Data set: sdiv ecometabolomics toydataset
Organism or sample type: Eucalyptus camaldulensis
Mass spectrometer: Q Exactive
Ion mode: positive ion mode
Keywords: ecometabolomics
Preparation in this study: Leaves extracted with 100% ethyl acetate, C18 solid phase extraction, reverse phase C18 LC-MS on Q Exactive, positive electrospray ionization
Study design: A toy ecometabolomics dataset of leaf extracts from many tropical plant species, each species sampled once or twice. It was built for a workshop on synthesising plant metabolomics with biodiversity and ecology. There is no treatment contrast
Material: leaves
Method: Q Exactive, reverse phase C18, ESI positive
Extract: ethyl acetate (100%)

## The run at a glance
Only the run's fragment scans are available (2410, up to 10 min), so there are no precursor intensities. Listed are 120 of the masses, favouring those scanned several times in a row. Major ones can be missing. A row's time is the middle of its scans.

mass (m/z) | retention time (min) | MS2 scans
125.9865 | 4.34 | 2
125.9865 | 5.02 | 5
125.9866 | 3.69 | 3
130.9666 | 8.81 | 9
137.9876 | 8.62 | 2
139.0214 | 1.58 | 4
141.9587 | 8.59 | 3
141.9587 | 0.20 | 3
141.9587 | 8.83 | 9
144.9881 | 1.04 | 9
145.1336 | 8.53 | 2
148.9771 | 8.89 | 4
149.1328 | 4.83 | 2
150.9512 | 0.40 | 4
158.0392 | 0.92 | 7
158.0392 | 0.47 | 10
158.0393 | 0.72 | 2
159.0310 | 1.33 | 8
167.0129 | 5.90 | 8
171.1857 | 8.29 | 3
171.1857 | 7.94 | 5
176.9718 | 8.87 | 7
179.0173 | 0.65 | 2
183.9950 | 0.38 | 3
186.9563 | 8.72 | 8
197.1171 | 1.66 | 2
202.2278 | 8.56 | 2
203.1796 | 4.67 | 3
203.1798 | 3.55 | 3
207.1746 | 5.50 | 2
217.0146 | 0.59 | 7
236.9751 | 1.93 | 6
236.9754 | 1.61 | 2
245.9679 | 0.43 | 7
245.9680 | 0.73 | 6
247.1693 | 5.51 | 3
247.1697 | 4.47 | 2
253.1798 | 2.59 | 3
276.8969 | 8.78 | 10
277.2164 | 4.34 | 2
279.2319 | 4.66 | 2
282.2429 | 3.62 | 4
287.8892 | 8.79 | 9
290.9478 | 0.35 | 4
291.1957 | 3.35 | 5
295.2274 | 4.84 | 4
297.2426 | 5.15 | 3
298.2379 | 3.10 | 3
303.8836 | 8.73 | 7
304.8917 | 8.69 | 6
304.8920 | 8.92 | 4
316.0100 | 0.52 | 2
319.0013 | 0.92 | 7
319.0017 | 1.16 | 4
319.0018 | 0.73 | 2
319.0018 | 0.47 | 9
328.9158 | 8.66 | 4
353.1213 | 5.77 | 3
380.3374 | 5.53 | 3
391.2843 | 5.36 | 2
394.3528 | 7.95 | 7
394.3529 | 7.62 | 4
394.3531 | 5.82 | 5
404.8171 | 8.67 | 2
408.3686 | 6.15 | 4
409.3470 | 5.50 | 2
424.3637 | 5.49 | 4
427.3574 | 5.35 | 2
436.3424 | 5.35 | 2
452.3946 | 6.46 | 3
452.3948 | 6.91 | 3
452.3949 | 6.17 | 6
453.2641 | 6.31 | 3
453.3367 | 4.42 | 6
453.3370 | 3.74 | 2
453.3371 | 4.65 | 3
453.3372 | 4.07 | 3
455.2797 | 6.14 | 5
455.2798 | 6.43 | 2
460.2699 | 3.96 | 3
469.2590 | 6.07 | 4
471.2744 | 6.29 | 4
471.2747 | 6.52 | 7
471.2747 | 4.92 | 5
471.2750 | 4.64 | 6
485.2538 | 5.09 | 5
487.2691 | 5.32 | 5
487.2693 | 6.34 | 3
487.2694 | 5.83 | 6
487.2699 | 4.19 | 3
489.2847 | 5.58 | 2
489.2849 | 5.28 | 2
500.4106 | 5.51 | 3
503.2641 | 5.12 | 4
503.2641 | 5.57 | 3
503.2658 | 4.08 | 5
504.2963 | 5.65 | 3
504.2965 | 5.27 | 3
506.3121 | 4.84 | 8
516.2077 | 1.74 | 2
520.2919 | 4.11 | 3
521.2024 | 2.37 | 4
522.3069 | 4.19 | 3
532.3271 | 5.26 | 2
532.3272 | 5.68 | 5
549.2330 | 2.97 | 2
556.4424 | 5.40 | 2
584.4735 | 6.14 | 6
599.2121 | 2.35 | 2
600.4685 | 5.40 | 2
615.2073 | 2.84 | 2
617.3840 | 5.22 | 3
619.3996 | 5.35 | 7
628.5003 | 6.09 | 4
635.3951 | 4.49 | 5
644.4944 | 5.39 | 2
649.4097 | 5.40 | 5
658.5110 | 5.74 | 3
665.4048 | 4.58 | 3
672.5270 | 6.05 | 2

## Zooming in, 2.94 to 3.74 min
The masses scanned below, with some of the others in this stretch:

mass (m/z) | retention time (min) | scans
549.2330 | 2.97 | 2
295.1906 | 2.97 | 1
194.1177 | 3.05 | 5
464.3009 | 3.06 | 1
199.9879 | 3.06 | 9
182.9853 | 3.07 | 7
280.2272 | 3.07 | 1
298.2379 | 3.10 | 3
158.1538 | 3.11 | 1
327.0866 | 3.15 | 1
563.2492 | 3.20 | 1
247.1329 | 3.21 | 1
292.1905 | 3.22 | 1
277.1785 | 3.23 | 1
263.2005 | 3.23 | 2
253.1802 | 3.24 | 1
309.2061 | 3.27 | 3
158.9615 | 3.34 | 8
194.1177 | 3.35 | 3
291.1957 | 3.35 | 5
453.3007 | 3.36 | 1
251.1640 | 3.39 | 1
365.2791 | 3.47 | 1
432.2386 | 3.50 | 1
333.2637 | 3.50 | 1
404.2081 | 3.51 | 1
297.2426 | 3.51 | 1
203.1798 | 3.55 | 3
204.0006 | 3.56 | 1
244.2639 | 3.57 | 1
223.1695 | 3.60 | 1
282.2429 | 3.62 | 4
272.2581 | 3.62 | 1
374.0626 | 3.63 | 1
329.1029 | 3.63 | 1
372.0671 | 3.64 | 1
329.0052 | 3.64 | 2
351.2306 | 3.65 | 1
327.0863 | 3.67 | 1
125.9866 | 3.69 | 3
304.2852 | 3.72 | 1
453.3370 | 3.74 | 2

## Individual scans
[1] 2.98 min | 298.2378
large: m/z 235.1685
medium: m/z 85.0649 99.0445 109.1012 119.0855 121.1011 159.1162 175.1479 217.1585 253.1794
Ion C17H32NO3+, likely [M+NH4]+ of C17H28O3; structure open. Confidence 0.93.
Annotated peaks: 253.1794 C15H25O3+ (loss of C2H7N); 217.1585 C15H21O+; 159.1162 C12H15+; 121.1011 C9H13+ (loss of C8H19NO3); 119.0855 C9H11+; 109.1012 C8H13+ (loss of C9H19NO3); 99.0445 C5H7O2+ (loss of C12H25NO); 85.0649 C5H9O+

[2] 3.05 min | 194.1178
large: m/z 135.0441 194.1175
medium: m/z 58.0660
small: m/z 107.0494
Ion C11H16NO2+, likely [M]+ of C11H16NO2; structure open. Confidence 0.88.
Chance of each structure for C11H16NO2 [M]+: (4-carboxyphenyl)methyl-trimethylazanium, C[N+](C)(C)Cc1ccc(C(=O)O)cc1, p=0.57; (3-carboxyphenyl)methyl-trimethylazanium, C[N+](C)(C)Cc1cccc(C(=O)O)c1, p=0.06; other, p=0.37
Annotated peaks: 194.1175 precursor; 135.0441 C8H7O2+ (loss of C3H9N); 107.0494 C7H7O+ (loss of C4H9NO); 58.0660 C3H8N+ (loss of C8H8O2)

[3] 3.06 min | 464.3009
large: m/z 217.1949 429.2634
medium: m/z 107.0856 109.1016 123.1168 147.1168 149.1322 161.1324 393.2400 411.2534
Ion C26H42NO6+, likely [M+NH4]+ of C26H38O6; structure open. Confidence 0.93.
Chance of each structure for C26H38O6 [M+NH4]+: COC(=O)C12C(=O)C(C)(O)C(=O)C1(C)C(C)=CC1C3(C)CCC(O)C(C)(C)C3CCC12C, p=0.06; CC(C)C1=C2C3CC=C4C(O)C5(O)CCOC6OC(C4C6(O)C5O)C3(C)CCC2(C)CC1, p=0.04; other, p=0.90
Annotated peaks: 429.2634 C26H37O5+ (loss of H2O + NH3); 411.2534 C26H35O4+ (loss of 2 H2O + NH3); 217.1949 C16H25+; 161.1324 C12H17+; 149.1322 C11H17+; 147.1168 C11H15+; 123.1168 C9H15+; 109.1016 C8H13+; 107.0856 C8H11+

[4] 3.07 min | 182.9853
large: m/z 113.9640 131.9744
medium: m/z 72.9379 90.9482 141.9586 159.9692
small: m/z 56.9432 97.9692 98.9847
Reads as inorganic or metal-containing ion. Confidence 0.80.

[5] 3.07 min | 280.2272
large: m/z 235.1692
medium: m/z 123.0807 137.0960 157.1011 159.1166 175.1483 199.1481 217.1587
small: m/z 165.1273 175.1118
Ion formula C17H30NO2+; adduct and structure open. Confidence 0.98.
Annotated peaks: 235.1692 C15H23O2+ (loss of C2H7N); 217.1587 C15H21O+; 199.1481 C15H19+; 175.1483 C13H19+ (loss of C4H11NO2); 165.1273 C11H17O+ (loss of C6H13NO); 137.0960 C9H13O+ (loss of C8H17NO); 123.0807 C8H11O+ (loss of C9H19NO)

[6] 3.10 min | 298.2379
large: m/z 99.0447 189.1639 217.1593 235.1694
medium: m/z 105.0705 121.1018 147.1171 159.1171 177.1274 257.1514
Ion formula C17H32NO3+; adduct and structure open. Confidence 0.98.
Chance of each structure for C17H28O3 [M+NH4]+: CCOC(=O)C=C(C)CCC=C(C)CCC1OC1(C)C, p=0.18; other, p=0.82
Annotated peaks: 235.1694 C15H23O2+; 217.1593 C15H21O+; 189.1639 C14H21+; 159.1171 C12H15+; 147.1171 C11H15+; 121.1018 C9H13+ (loss of C8H19NO3); 105.0705 C8H9+; 99.0447 C5H7O2+ (loss of C12H25NO)

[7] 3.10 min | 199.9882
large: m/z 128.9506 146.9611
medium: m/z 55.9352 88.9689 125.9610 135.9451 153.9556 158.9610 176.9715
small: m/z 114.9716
Reads as inorganic or metal-containing ion. Confidence 0.80.

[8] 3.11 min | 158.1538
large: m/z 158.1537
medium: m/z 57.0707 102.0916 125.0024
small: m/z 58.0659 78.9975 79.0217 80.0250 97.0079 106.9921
Ion C9H20NO+, likely [M+H]+ of C9H19NO; structure open. Confidence 0.83.
Annotated peaks: 158.1537 precursor; 102.0916 C5H12NO+ (loss of C4H8); 58.0659 C3H8N+ (loss of C6H12O); 57.0707 C4H9+ (loss of C5H11NO)

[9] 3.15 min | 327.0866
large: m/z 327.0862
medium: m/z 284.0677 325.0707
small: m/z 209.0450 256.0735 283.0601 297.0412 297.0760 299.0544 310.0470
Ion C18H15O6+, likely [M+H]+ of C18H14O6; structure open. Confidence 0.94.
Chance of each structure for C18H14O6 [M+H]+: 8-formyl-4'-hydroxy-6,7-dimethoxyflavone, COc1cc2c(=O)cc(-c3ccc(O)cc3)oc2c(C=O)c1OC, p=0.05; COc1ccc(-c2cc(=O)c3cc(OC)c(O)c(C=O)c3o2)cc1, p=0.03; COc1c(C)c(O)c2c(=O)cc(-c3ccc(O)cc3)oc2c1C=O (in silico), p=0.03; other, p=0.89
Annotated peaks: 327.0862 precursor; 299.0544 C16H11O6+ (loss of C2H4); 297.0760 C17H13O5+ (loss of CH2O); 284.0677 C16H12O5+•; 283.0601 C16H11O5+ (loss of C2H4O)

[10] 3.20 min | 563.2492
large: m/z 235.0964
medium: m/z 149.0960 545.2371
Level 3: related to the [M+H]+ ion of cypellocarpin C, Cc1cc(=O)c2c(O)cc(OC3OC(COC(=O)C4=CCC(C(C)(C)O)CC4)C(O)C(O)C3O)cc2o1, with +C3H6 (+42.0470 Da). Ion C29H39O11+, neutral C29H38O11.
Annotated peaks: 545.2371 C29H37O10+ (loss of H2O); 235.0964 C13H15O4+; 149.0960 C10H13O+

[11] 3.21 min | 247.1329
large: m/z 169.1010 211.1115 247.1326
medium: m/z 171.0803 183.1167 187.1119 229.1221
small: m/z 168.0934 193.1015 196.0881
Ion formula C15H19O3+; adduct and structure open. Confidence 1.00.
Annotated peaks: 247.1326 precursor; 229.1221 C15H17O2+ (loss of H2O); 211.1115 C15H15O+ (loss of 2 H2O); 193.1015 C15H13+ (loss of 3 H2O); 187.1119 C13H15O+ (loss of C2H4O2); 183.1167 C14H15+ (loss of CH2O2 + H2O); 171.0803 C12H11O+ (loss of C3H8O2); 169.1010 C13H13+ (loss of C2H6O3)

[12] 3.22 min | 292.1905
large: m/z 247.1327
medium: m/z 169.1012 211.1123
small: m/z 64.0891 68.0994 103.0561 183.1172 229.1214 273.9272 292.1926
Ion formula C17H26NO3+; adduct and structure open. Confidence 0.91.
Annotated peaks: 292.1926 precursor; 247.1327 C15H19O3+ (loss of C2H7N); 211.1123 C15H15O+; 183.1172 C14H15+

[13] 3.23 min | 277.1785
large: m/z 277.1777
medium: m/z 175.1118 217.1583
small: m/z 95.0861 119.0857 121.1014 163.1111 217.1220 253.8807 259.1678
Neutral losses: H2O to 259.1678, C2H4O2 to 217.1583. By mass alone: 121.1014 C9H13+, 119.0857 C9H11+, 95.0861 C7H11+. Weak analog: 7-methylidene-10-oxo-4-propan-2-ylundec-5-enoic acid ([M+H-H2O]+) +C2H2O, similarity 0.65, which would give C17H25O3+.

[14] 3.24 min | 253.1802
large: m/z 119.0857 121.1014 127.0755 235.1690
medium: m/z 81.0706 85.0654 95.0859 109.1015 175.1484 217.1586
Ion formula C15H25O3+; adduct and structure open. Confidence 1.00.
Annotated peaks: 235.1690 C15H23O2+ (loss of H2O); 217.1586 C15H21O+ (loss of 2 H2O); 175.1484 C13H19+ (loss of C2H6O3); 127.0755 C7H11O2+ (loss of C8H14O); 121.1014 C9H13+ (loss of C6H12O3); 119.0857 C9H11+ (loss of C6H14O3); 109.1015 C8H13+ (loss of C7H12O3); 95.0859 C7H11+ (loss of C8H14O3); 85.0654 C5H9O+ (loss of C10H16O2); 81.0706 C6H9+ (loss of C9H16O3)

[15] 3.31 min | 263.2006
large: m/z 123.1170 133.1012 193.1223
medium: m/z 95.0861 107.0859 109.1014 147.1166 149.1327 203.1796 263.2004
Ion formula C17H27O2+; adduct and structure open. Confidence 0.99.
Annotated peaks: 263.2004 precursor; 203.1796 C15H23+ (loss of C2H4O2); 193.1223 C12H17O2+ (loss of C5H10); 149.1327 C11H17+ (loss of C6H10O2); 147.1166 C11H15+ (loss of C6H12O2); 133.1012 C10H13+ (loss of C7H14O2); 123.1170 C9H15+ (loss of C8H12O2); 109.1014 C8H13+ (loss of C9H14O2); 107.0859 C8H11+ (loss of C9H16O2); 95.0861 C7H11+ (loss of C10H16O2)

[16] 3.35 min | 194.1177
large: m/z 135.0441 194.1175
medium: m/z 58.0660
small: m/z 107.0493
Ion C11H16NO2+, likely [M]+ of C11H16NO2; structure open. Confidence 0.88.
Chance of each structure for C11H16NO2 [M]+: (4-carboxyphenyl)methyl-trimethylazanium, C[N+](C)(C)Cc1ccc(C(=O)O)cc1, p=0.57; (3-carboxyphenyl)methyl-trimethylazanium, C[N+](C)(C)Cc1cccc(C(=O)O)c1, p=0.06; other, p=0.37
Annotated peaks: 194.1175 precursor; 135.0441 C8H7O2+ (loss of C3H9N); 107.0493 C7H7O+ (loss of C4H9NO); 58.0660 C3H8N+ (loss of C8H8O2)

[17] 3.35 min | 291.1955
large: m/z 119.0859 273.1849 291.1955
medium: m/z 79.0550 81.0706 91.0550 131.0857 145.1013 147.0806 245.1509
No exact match. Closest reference: FA 18:2;O3 ([M+H-2H2O]+ 293.2111), shifted by -2.0157 (-H2). Ion formula C18H27O3+. The scaffold is a hypothesis.
Annotated peaks: 291.1955 precursor; 273.1849 C18H25O2+ (loss of H2O); 147.0806 C10H11O+ (loss of C8H16O2); 145.1013 C11H13+ (loss of C7H14O3); 131.0857 C10H11+ (loss of C8H16O3); 119.0859 C9H11+ (loss of C9H16O3); 91.0550 C7H7+; 81.0706 C6H9+; 79.0550 C6H7+

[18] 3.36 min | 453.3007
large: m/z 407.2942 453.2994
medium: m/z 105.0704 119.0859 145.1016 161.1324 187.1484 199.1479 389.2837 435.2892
Ion formula C29H41O4+; adduct and structure open. Confidence 1.00.
Annotated peaks: 453.2994 precursor; 435.2892 C29H39O3+ (loss of H2O); 407.2942 C28H39O2+ (loss of CH2O2); 389.2837 C28H37O+ (loss of CH2O2 + H2O); 199.1479 C15H19+; 187.1484 C14H19+; 161.1324 C12H17+; 145.1016 C11H13+; 119.0859 C9H11+; 105.0704 C8H9+

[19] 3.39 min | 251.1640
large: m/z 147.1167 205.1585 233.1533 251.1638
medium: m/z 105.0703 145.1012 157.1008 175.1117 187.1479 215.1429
Ion C15H23O3+, likely [M+H]+ of C15H22O3; structure open. Confidence 0.93.
Annotated peaks: 251.1638 precursor; 233.1533 C15H21O2+ (loss of H2O); 215.1429 C15H19O+ (loss of 2 H2O); 205.1585 C14H21O+ (loss of CH2O2); 187.1479 C14H19+ (loss of CH2O2 + H2O); 175.1117 C12H15O+ (loss of C3H8O2); 157.1008 C12H13+; 147.1167 C11H15+ (loss of C4H8O3); 145.1012 C11H13+ (loss of C4H10O3); 105.0703 C8H9+ (loss of C7H14O3)

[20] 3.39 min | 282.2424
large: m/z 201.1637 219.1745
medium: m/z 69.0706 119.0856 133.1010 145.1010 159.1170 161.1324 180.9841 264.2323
Ion formula C17H32NO2+; adduct and structure open. Confidence 0.96.
Annotated peaks: 264.2323 C17H30NO+ (loss of H2O); 219.1745 C15H23O+; 201.1637 C15H21+; 145.1010 C11H13+; 133.1010 C10H13+; 119.0856 C9H11+; 69.0706 C5H9+

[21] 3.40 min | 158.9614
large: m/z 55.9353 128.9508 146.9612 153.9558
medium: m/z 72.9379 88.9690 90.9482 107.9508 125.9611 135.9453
Reads as salt cluster ion. Confidence 0.80.

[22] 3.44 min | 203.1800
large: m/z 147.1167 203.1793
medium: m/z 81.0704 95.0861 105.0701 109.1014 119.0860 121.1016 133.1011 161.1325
Ion formula C15H23+; adduct and structure open. Confidence 1.00.
Annotated peaks: 203.1793 precursor; 161.1325 C12H17+ (loss of C3H6); 147.1167 C11H15+ (loss of C4H8); 133.1011 C10H13+ (loss of C5H10); 121.1016 C9H13+ (loss of C6H10); 119.0860 C9H11+ (loss of C6H12); 109.1014 C8H13+ (loss of C7H10); 105.0701 C8H9+ (loss of C7H14); 95.0861 C7H11+ (loss of C8H12); 81.0704 C6H9+ (loss of C9H14)

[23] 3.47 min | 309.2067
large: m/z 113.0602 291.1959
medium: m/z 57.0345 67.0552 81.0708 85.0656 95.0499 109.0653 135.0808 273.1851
Ion formula C18H29O4+; adduct and structure open. Confidence 0.97.
Chance of each structure for C18H28O4 [M+H]+: 9-L1-PhytoP (LMFA02030005), CCC1=C(C=CC(O)CCCCCCCC(=O)O)CCC1=O, p=0.11; other, p=0.89
Annotated peaks: 291.1959 C18H27O3+ (loss of H2O); 273.1851 C18H25O2+ (loss of 2 H2O); 135.0808 C9H11O+ (loss of C9H18O3); 113.0602 C6H9O2+ (loss of C12H20O2); 109.0653 C7H9O+; 95.0499 C6H7O+; 85.0656 C5H9O+; 81.0708 C6H9+; 67.0552 C5H7+; 57.0345 C3H5O+

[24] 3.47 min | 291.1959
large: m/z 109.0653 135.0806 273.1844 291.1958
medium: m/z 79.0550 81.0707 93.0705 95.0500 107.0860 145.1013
Ion formula C18H27O3+; adduct and structure open. Confidence 1.00.
Annotated peaks: 291.1958 precursor; 273.1844 C18H25O2+ (loss of H2O); 145.1013 C11H13+ (loss of C7H14O3); 135.0806 C9H11O+ (loss of C9H16O2); 109.0653 C7H9O+ (loss of C11H18O2); 107.0860 C8H11+ (loss of C10H16O3); 95.0500 C6H7O+ (loss of C12H20O2); 93.0705 C7H9+ (loss of C11H18O3); 81.0707 C6H9+; 79.0550 C6H7+

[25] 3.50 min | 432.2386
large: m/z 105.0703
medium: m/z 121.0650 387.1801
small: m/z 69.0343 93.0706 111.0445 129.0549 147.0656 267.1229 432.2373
Ion formula probably C24H34NO6+. Confidence 0.85.
Annotated peaks: 432.2373 precursor; 387.1801 C22H27O6+ (loss of C2H7N); 267.1229 C14H19O5+ (loss of C10H15NO); 121.0650 C8H9O+; 105.0703 C8H9+; 93.0706 C7H9+; 69.0343 C4H5O+

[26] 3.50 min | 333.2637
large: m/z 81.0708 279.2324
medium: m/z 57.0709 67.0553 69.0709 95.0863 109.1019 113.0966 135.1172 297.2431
Ion C18H37O5+, likely [M+H]+ of C18H36O5; structure open. Confidence 0.97. Class: Fatty Acyls.
Chance of each structure for C18H36O5 [M+H]+: CCCCCC(O)C(O)CC(O)CCCCCCCCC(=O)O (in silico), p=0.05; 9,10,13-trihydroxystearic acid, CCCCCC(O)CCC(O)C(O)CCCCCCCC(=O)O, p=0.04; 9,12,13-trihydroxyoctadecanoic acid, CCCCCC(O)C(O)CCC(O)CCCCCCCC(=O)O (in silico), p=0.03; other, p=0.88
Annotated peaks: 297.2431 C18H33O3+ (loss of 2 H2O); 279.2324 C18H31O2+ (loss of 3 H2O); 135.1172 C10H15+; 113.0966 C7H13O+; 109.1019 C8H13+; 95.0863 C7H11+; 81.0708 C6H9+; 69.0709 C5H9+; 67.0553 C5H7+; 57.0709 C4H9+

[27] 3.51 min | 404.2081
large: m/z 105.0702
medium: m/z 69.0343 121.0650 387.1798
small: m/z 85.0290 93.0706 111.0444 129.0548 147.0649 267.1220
Ion C22H30NO6+, likely [M+NH4]+ of C22H26O6; structure open. Confidence 0.97.
Chance of each structure for C22H26O6 [M+NH4]+: Cc1ccc(C2OC3COC(c4ccc(C)cc4)OC3C(C(O)CO)O2)cc1, p=0.47; Cc1ccc(C2OCC(C(O)C(O)C3COC(c4ccc(C)cc4)O3)O2)cc1, p=0.09; Cc1ccccc1C1OC2COC(c3ccccc3C)OC2C(C(O)CO)O1, p=0.04; Cc1ccc(C2OCC(C3OC(c4ccc(C)cc4)OC3C(O)CO)O2)cc1, p=0.03; other, p=0.37
Annotated peaks: 387.1798 C22H27O6+ (loss of NH3); 267.1220 C14H19O5+ (loss of C8H11NO); 147.0649 C6H11O4+; 129.0548 C6H9O3+; 121.0650 C8H9O+; 111.0444 C6H7O2+; 105.0702 C8H9+; 93.0706 C7H9+; 69.0343 C4H5O+

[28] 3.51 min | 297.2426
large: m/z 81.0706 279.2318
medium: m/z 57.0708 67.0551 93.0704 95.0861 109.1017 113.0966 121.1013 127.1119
Appears at about the same time as scan 26, and the two masses fit one molecule, C18H36O5, as [M+H]+ there and [M+H-2H2O]+ here. That would make the ion C18H33O3+.
Annotated peaks: 279.2318 C18H31O2+ (loss of H2O); 127.1119 C8H15O+ (loss of C10H18O2); 121.1013 C9H13+ (loss of C9H20O3); 113.0966 C7H13O+ (loss of C11H20O2); 109.1017 C8H13+ (loss of C10H20O3); 95.0861 C7H11+; 93.0704 C7H9+; 81.0706 C6H9+; 67.0551 C5H7+; 57.0708 C4H9+

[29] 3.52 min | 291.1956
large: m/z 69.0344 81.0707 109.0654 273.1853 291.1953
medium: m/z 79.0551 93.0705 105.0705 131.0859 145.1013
Ion formula C18H27O3+; adduct and structure open. Confidence 1.00.
Annotated peaks: 291.1953 precursor; 273.1853 C18H25O2+ (loss of H2O); 145.1013 C11H13+ (loss of C7H14O3); 131.0859 C10H11+ (loss of C8H16O3); 109.0654 C7H9O+ (loss of C11H18O2); 105.0705 C8H9+ (loss of C10H18O3); 93.0705 C7H9+ (loss of C11H18O3); 81.0707 C6H9+; 79.0551 C6H7+; 69.0344 C4H5O+

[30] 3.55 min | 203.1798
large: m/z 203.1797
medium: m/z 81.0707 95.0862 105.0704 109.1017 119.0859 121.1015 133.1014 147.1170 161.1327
Ion formula C15H23+; adduct and structure open. Confidence 1.00.
Annotated peaks: 203.1797 precursor; 161.1327 C12H17+ (loss of C3H6); 147.1170 C11H15+ (loss of C4H8); 133.1014 C10H13+ (loss of C5H10); 121.1015 C9H13+ (loss of C6H10); 119.0859 C9H11+ (loss of C6H12); 109.1017 C8H13+ (loss of C7H10); 105.0704 C8H9+ (loss of C7H14); 95.0862 C7H11+ (loss of C8H12); 81.0707 C6H9+ (loss of C9H14)

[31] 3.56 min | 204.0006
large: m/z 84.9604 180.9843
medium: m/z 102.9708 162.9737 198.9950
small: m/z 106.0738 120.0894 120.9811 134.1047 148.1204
Reads as inorganic or metal-containing ion. Confidence 0.80.

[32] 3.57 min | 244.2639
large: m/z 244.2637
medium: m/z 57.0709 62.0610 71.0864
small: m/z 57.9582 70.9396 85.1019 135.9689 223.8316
Ion formula probably C15H34NO+. This spectrum alone may not be enough to confirm it. Confidence 0.65.
Chance of each structure for C15H33NO [M+H]+: 2-(tridecan-2-ylamino)ethanol, CCCCCCCCCCCC(C)NCCO, p=0.10; other, p=0.90
Annotated peaks: 244.2637 precursor; 85.1019 C6H13+ (loss of C9H21NO); 71.0864 C5H11+ (loss of C10H23NO); 62.0610 C2H8NO+ (loss of C13H26); 57.0709 C4H9+ (loss of C11H25NO)

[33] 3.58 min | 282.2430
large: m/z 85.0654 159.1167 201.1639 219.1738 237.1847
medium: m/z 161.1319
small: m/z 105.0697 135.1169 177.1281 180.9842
Ion formula C17H32NO2+; adduct and structure open. Confidence 0.95.
Annotated peaks: 237.1847 C15H25O2+ (loss of C2H7N); 219.1738 C15H23O+; 201.1639 C15H21+; 135.1169 C10H15+ (loss of C7H17NO2); 105.0697 C8H9+; 85.0654 C5H9O+ (loss of C12H23NO)

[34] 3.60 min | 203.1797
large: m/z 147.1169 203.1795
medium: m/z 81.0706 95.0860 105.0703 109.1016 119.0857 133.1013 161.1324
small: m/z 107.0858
Ion formula C15H23+; adduct and structure open. Confidence 1.00.
Annotated peaks: 203.1795 precursor; 161.1324 C12H17+ (loss of C3H6); 147.1169 C11H15+ (loss of C4H8); 133.1013 C10H13+ (loss of C5H10); 119.0857 C9H11+ (loss of C6H12); 109.1016 C8H13+ (loss of C7H10); 107.0858 C8H11+ (loss of C7H12); 105.0703 C8H9+ (loss of C7H14); 95.0860 C7H11+ (loss of C8H12); 81.0706 C6H9+ (loss of C9H14)

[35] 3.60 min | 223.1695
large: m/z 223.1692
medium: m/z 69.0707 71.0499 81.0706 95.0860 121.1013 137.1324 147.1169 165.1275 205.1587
Ion formula C14H23O2+; adduct and structure open. Confidence 1.00.
Annotated peaks: 223.1692 precursor; 205.1587 C14H21O+ (loss of H2O); 165.1275 C11H17O+ (loss of C3H6O); 147.1169 C11H15+ (loss of C3H8O2); 137.1324 C10H17+ (loss of C4H6O2); 121.1013 C9H13+ (loss of C5H10O2); 95.0860 C7H11+ (loss of C7H12O2); 81.0706 C6H9+ (loss of C8H14O2); 71.0499 C4H7O+ (loss of C10H16O); 69.0707 C5H9+ (loss of C9H14O2)

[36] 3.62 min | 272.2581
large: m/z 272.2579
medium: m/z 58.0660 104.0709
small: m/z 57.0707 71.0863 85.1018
Likely 2-(Dodecyldimethylammonio)acetate, CCCCCCCCCCCC[N+](C)(C)CC(=O)[O-] or a close isomer (C16H33NO2, [M+H]+). Confidence 0.82. Class: Carboxylic acids and derivatives.
Annotated peaks: 272.2579 precursor; 104.0709 C4H10NO2+ (loss of C12H24); 85.1018 C6H13+ (loss of C10H21NO2); 71.0863 C5H11+; 58.0660 C3H8N+; 57.0707 C4H9+

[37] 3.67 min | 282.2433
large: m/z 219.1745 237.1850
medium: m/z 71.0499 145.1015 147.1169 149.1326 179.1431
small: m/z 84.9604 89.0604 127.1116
Ion formula C17H32NO2+; adduct and structure open. Confidence 0.93.
Annotated peaks: 237.1850 C15H25O2+ (loss of C2H7N); 219.1745 C15H23O+; 179.1431 C12H19O+ (loss of C5H13NO); 149.1326 C11H17+ (loss of C6H15NO2); 147.1169 C11H15+; 145.1015 C11H13+; 127.1116 C8H15O+ (loss of C9H17NO); 71.0499 C4H7O+

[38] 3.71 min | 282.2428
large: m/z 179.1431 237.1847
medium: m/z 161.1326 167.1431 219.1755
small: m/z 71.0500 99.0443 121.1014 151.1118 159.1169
Ion formula C17H32NO2+; adduct and structure open. Confidence 1.00.
Chance of each structure for C17H28O2 [M+NH4]+: 3,7,11-Trimethyl-2,6,10-dodecatrienyl acetate, CC(=O)OCC=C(C)CCC=C(C)CCC=C(C)C, p=0.16; other, p=0.84
Annotated peaks: 237.1847 C15H25O2+ (loss of C2H7N); 219.1755 C15H23O+; 179.1431 C12H19O+ (loss of C5H13NO); 167.1431 C11H19O+ (loss of C6H13NO); 151.1118 C10H15O+ (loss of C7H17NO); 121.1014 C9H13+ (loss of C8H19NO2); 99.0443 C5H7O2+ (loss of C12H25N); 71.0500 C4H7O+

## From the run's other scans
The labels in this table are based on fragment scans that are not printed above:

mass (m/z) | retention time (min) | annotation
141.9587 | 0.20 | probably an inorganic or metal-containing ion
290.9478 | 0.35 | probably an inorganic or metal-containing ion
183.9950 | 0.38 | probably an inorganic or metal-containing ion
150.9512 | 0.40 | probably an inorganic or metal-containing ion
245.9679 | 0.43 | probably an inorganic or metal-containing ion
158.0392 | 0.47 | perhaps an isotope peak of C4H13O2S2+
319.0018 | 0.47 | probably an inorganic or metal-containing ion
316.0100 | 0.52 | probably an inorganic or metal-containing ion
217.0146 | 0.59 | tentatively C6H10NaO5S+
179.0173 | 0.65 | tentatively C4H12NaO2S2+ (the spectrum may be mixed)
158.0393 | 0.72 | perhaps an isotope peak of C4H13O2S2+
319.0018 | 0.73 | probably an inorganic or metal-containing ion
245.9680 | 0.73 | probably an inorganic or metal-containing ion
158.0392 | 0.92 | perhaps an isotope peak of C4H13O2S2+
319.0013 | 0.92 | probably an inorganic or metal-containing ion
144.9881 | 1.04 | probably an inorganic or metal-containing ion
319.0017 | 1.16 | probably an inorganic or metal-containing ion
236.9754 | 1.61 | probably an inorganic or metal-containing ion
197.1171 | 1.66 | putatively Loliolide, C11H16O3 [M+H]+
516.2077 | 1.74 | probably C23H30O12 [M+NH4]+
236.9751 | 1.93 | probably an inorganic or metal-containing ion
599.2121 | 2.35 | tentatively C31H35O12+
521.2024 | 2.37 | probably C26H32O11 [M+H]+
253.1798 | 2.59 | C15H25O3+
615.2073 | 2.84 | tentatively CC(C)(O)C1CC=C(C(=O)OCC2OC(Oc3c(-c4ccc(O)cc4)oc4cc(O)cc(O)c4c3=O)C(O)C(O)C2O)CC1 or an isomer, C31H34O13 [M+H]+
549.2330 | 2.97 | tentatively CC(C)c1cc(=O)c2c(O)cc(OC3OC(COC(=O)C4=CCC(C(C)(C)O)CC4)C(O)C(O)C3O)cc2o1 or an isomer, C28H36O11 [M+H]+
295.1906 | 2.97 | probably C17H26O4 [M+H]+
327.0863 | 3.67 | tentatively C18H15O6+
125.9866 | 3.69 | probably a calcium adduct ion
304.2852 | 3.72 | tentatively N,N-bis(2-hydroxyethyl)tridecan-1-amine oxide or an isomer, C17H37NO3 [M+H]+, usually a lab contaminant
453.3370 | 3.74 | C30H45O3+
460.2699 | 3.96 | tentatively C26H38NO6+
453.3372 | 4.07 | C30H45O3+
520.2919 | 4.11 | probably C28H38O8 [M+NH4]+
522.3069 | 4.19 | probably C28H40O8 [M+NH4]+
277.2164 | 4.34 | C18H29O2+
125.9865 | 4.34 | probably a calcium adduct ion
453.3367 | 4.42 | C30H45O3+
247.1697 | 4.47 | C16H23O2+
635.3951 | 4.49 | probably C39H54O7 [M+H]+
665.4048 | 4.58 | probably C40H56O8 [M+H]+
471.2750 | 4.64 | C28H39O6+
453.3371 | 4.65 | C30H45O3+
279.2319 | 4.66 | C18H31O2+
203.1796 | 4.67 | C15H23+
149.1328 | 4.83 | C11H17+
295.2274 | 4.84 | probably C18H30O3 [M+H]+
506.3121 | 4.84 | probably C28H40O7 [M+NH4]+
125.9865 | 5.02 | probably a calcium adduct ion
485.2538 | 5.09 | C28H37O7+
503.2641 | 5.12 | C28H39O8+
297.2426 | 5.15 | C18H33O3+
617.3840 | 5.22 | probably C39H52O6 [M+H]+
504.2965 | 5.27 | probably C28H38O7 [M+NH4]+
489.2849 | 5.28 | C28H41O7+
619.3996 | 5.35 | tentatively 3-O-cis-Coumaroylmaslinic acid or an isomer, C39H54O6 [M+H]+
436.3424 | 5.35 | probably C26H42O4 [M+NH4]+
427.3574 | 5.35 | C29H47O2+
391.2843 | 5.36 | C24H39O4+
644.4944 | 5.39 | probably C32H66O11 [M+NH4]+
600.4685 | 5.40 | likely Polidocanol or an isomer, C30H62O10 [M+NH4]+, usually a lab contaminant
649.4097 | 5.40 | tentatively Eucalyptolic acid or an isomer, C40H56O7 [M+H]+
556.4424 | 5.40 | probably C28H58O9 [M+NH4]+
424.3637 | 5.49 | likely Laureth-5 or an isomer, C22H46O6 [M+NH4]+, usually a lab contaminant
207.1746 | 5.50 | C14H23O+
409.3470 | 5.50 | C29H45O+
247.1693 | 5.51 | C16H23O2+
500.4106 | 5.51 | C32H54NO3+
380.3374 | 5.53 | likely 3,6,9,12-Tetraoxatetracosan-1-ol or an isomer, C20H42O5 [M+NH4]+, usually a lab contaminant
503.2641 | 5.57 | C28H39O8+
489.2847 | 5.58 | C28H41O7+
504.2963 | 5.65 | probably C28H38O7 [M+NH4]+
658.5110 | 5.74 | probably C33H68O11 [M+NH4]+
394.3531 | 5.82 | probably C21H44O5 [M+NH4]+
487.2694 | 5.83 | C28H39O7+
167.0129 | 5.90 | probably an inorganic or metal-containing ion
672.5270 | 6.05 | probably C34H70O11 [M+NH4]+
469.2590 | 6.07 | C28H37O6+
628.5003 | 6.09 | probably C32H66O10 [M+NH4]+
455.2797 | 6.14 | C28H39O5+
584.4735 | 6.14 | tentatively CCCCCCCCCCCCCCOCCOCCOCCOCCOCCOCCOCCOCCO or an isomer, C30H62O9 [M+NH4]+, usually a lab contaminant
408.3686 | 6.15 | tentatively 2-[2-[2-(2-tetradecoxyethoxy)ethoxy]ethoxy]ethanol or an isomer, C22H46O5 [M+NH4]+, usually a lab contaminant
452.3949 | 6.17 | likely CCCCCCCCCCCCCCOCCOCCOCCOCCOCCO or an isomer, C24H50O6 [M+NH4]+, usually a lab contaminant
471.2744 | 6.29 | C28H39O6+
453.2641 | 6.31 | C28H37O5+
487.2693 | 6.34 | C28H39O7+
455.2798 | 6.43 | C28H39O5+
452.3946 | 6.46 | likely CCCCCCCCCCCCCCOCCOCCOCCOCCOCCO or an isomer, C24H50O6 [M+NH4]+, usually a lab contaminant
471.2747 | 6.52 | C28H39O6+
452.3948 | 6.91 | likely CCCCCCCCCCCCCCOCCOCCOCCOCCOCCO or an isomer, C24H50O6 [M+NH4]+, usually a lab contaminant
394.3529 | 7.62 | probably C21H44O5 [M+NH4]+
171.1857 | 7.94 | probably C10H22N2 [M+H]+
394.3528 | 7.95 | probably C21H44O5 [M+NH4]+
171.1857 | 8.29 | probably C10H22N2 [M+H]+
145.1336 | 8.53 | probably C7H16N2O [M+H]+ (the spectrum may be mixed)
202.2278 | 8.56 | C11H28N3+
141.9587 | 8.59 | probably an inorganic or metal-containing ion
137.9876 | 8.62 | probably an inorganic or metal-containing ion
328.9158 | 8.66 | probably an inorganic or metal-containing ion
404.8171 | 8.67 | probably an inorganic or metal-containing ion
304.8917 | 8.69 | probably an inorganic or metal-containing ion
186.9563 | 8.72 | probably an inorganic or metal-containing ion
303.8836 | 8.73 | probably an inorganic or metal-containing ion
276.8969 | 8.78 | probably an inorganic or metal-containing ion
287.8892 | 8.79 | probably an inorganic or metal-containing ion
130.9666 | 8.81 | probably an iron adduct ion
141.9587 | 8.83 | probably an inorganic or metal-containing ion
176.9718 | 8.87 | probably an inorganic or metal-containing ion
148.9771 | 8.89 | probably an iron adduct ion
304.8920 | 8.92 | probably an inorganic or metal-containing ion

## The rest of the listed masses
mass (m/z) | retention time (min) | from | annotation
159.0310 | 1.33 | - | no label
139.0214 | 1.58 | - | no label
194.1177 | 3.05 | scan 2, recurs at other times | probably C11H16NO2 [M]+ (perhaps background, or a peak's tail)
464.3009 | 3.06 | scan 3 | probably C26H38O6 [M+NH4]+
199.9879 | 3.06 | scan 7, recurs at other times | probably an inorganic or metal-containing ion (perhaps background, or a peak's tail)
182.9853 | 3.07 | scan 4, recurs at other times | probably an inorganic or metal-containing ion (perhaps background, or a peak's tail)
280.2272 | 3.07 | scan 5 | C17H30NO2+
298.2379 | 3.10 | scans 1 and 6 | probably C17H28O3 [M+NH4]+
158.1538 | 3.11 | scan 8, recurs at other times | probably C9H19NO [M+H]+ (perhaps background, or a peak's tail)
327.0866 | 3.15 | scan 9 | probably C18H14O6 [M+H]+
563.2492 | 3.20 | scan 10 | probably C29H38O11 [M+H]+
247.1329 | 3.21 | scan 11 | C15H19O3+
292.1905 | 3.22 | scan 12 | C17H26NO3+
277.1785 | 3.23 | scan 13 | no label
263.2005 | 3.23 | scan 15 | C17H27O2+
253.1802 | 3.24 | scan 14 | C15H25O3+
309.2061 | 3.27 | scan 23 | C18H29O4+
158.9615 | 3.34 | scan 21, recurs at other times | probably a salt cluster ion (perhaps background, or a peak's tail)
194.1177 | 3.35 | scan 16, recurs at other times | probably C11H16NO2 [M]+ (perhaps background, or a peak's tail)
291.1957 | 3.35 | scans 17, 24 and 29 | C18H27O3+
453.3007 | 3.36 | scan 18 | C29H41O4+
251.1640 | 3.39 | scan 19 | probably C15H22O3 [M+H]+
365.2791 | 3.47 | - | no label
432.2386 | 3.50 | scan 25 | tentatively C24H34NO6+
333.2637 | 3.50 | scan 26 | probably C18H36O5 [M+H]+
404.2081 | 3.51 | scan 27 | probably C22H26O6 [M+NH4]+
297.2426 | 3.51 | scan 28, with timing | probably [M+H-2H2O]+ of the molecule that gives 333.2637 (C18H36O5)
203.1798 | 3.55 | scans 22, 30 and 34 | C15H23+
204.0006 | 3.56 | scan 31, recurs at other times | probably an inorganic or metal-containing ion (perhaps background, or a peak's tail)
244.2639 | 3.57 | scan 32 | tentatively C15H34NO+
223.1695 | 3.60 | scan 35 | C14H23O2+
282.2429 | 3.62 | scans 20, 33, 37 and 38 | C17H32NO2+
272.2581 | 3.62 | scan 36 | likely 2-(Dodecyldimethylammonio)acetate or an isomer, C16H33NO2 [M+H]+, usually a lab contaminant
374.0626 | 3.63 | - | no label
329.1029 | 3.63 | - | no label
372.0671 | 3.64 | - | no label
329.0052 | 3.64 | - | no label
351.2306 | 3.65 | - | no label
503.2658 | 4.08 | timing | probably [M+H]+ of the molecule that gives 520.2919 (C28H38O8)
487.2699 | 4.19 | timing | probably [M+H-H2O]+ of the molecule that gives 522.3069 (C28H40O8)
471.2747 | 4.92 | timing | probably [M+H-H2O]+ of the molecule that gives 506.3121 (C28H40O7)
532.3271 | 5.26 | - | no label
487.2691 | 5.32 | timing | probably [M+H]+ of the molecule that gives 504.2965 (C28H38O7)
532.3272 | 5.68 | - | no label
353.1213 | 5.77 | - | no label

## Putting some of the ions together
- At 3.50 min, 2 masses probably come from one molecule, C18H36O5: 333.2637 [M+H]+ and 297.2426 [M+H-2H2O]+.
- At 4.11 min, 2 masses probably come from one molecule, C28H38O8: 520.2919 [M+NH4]+ and 503.2658 [M+H]+.
- At 4.19 min, 2 masses probably come from one molecule, C28H40O8: 522.3069 [M+NH4]+ and 487.2699 [M+H-H2O]+.
- At 4.84 min, 2 masses probably come from one molecule, C28H40O7: 506.3121 [M+NH4]+ and 471.2747 [M+H-H2O]+.
- At 5.27 min, 2 masses probably come from one molecule, C28H38O7: 504.2965 [M+NH4]+ and 487.2691 [M+H]+.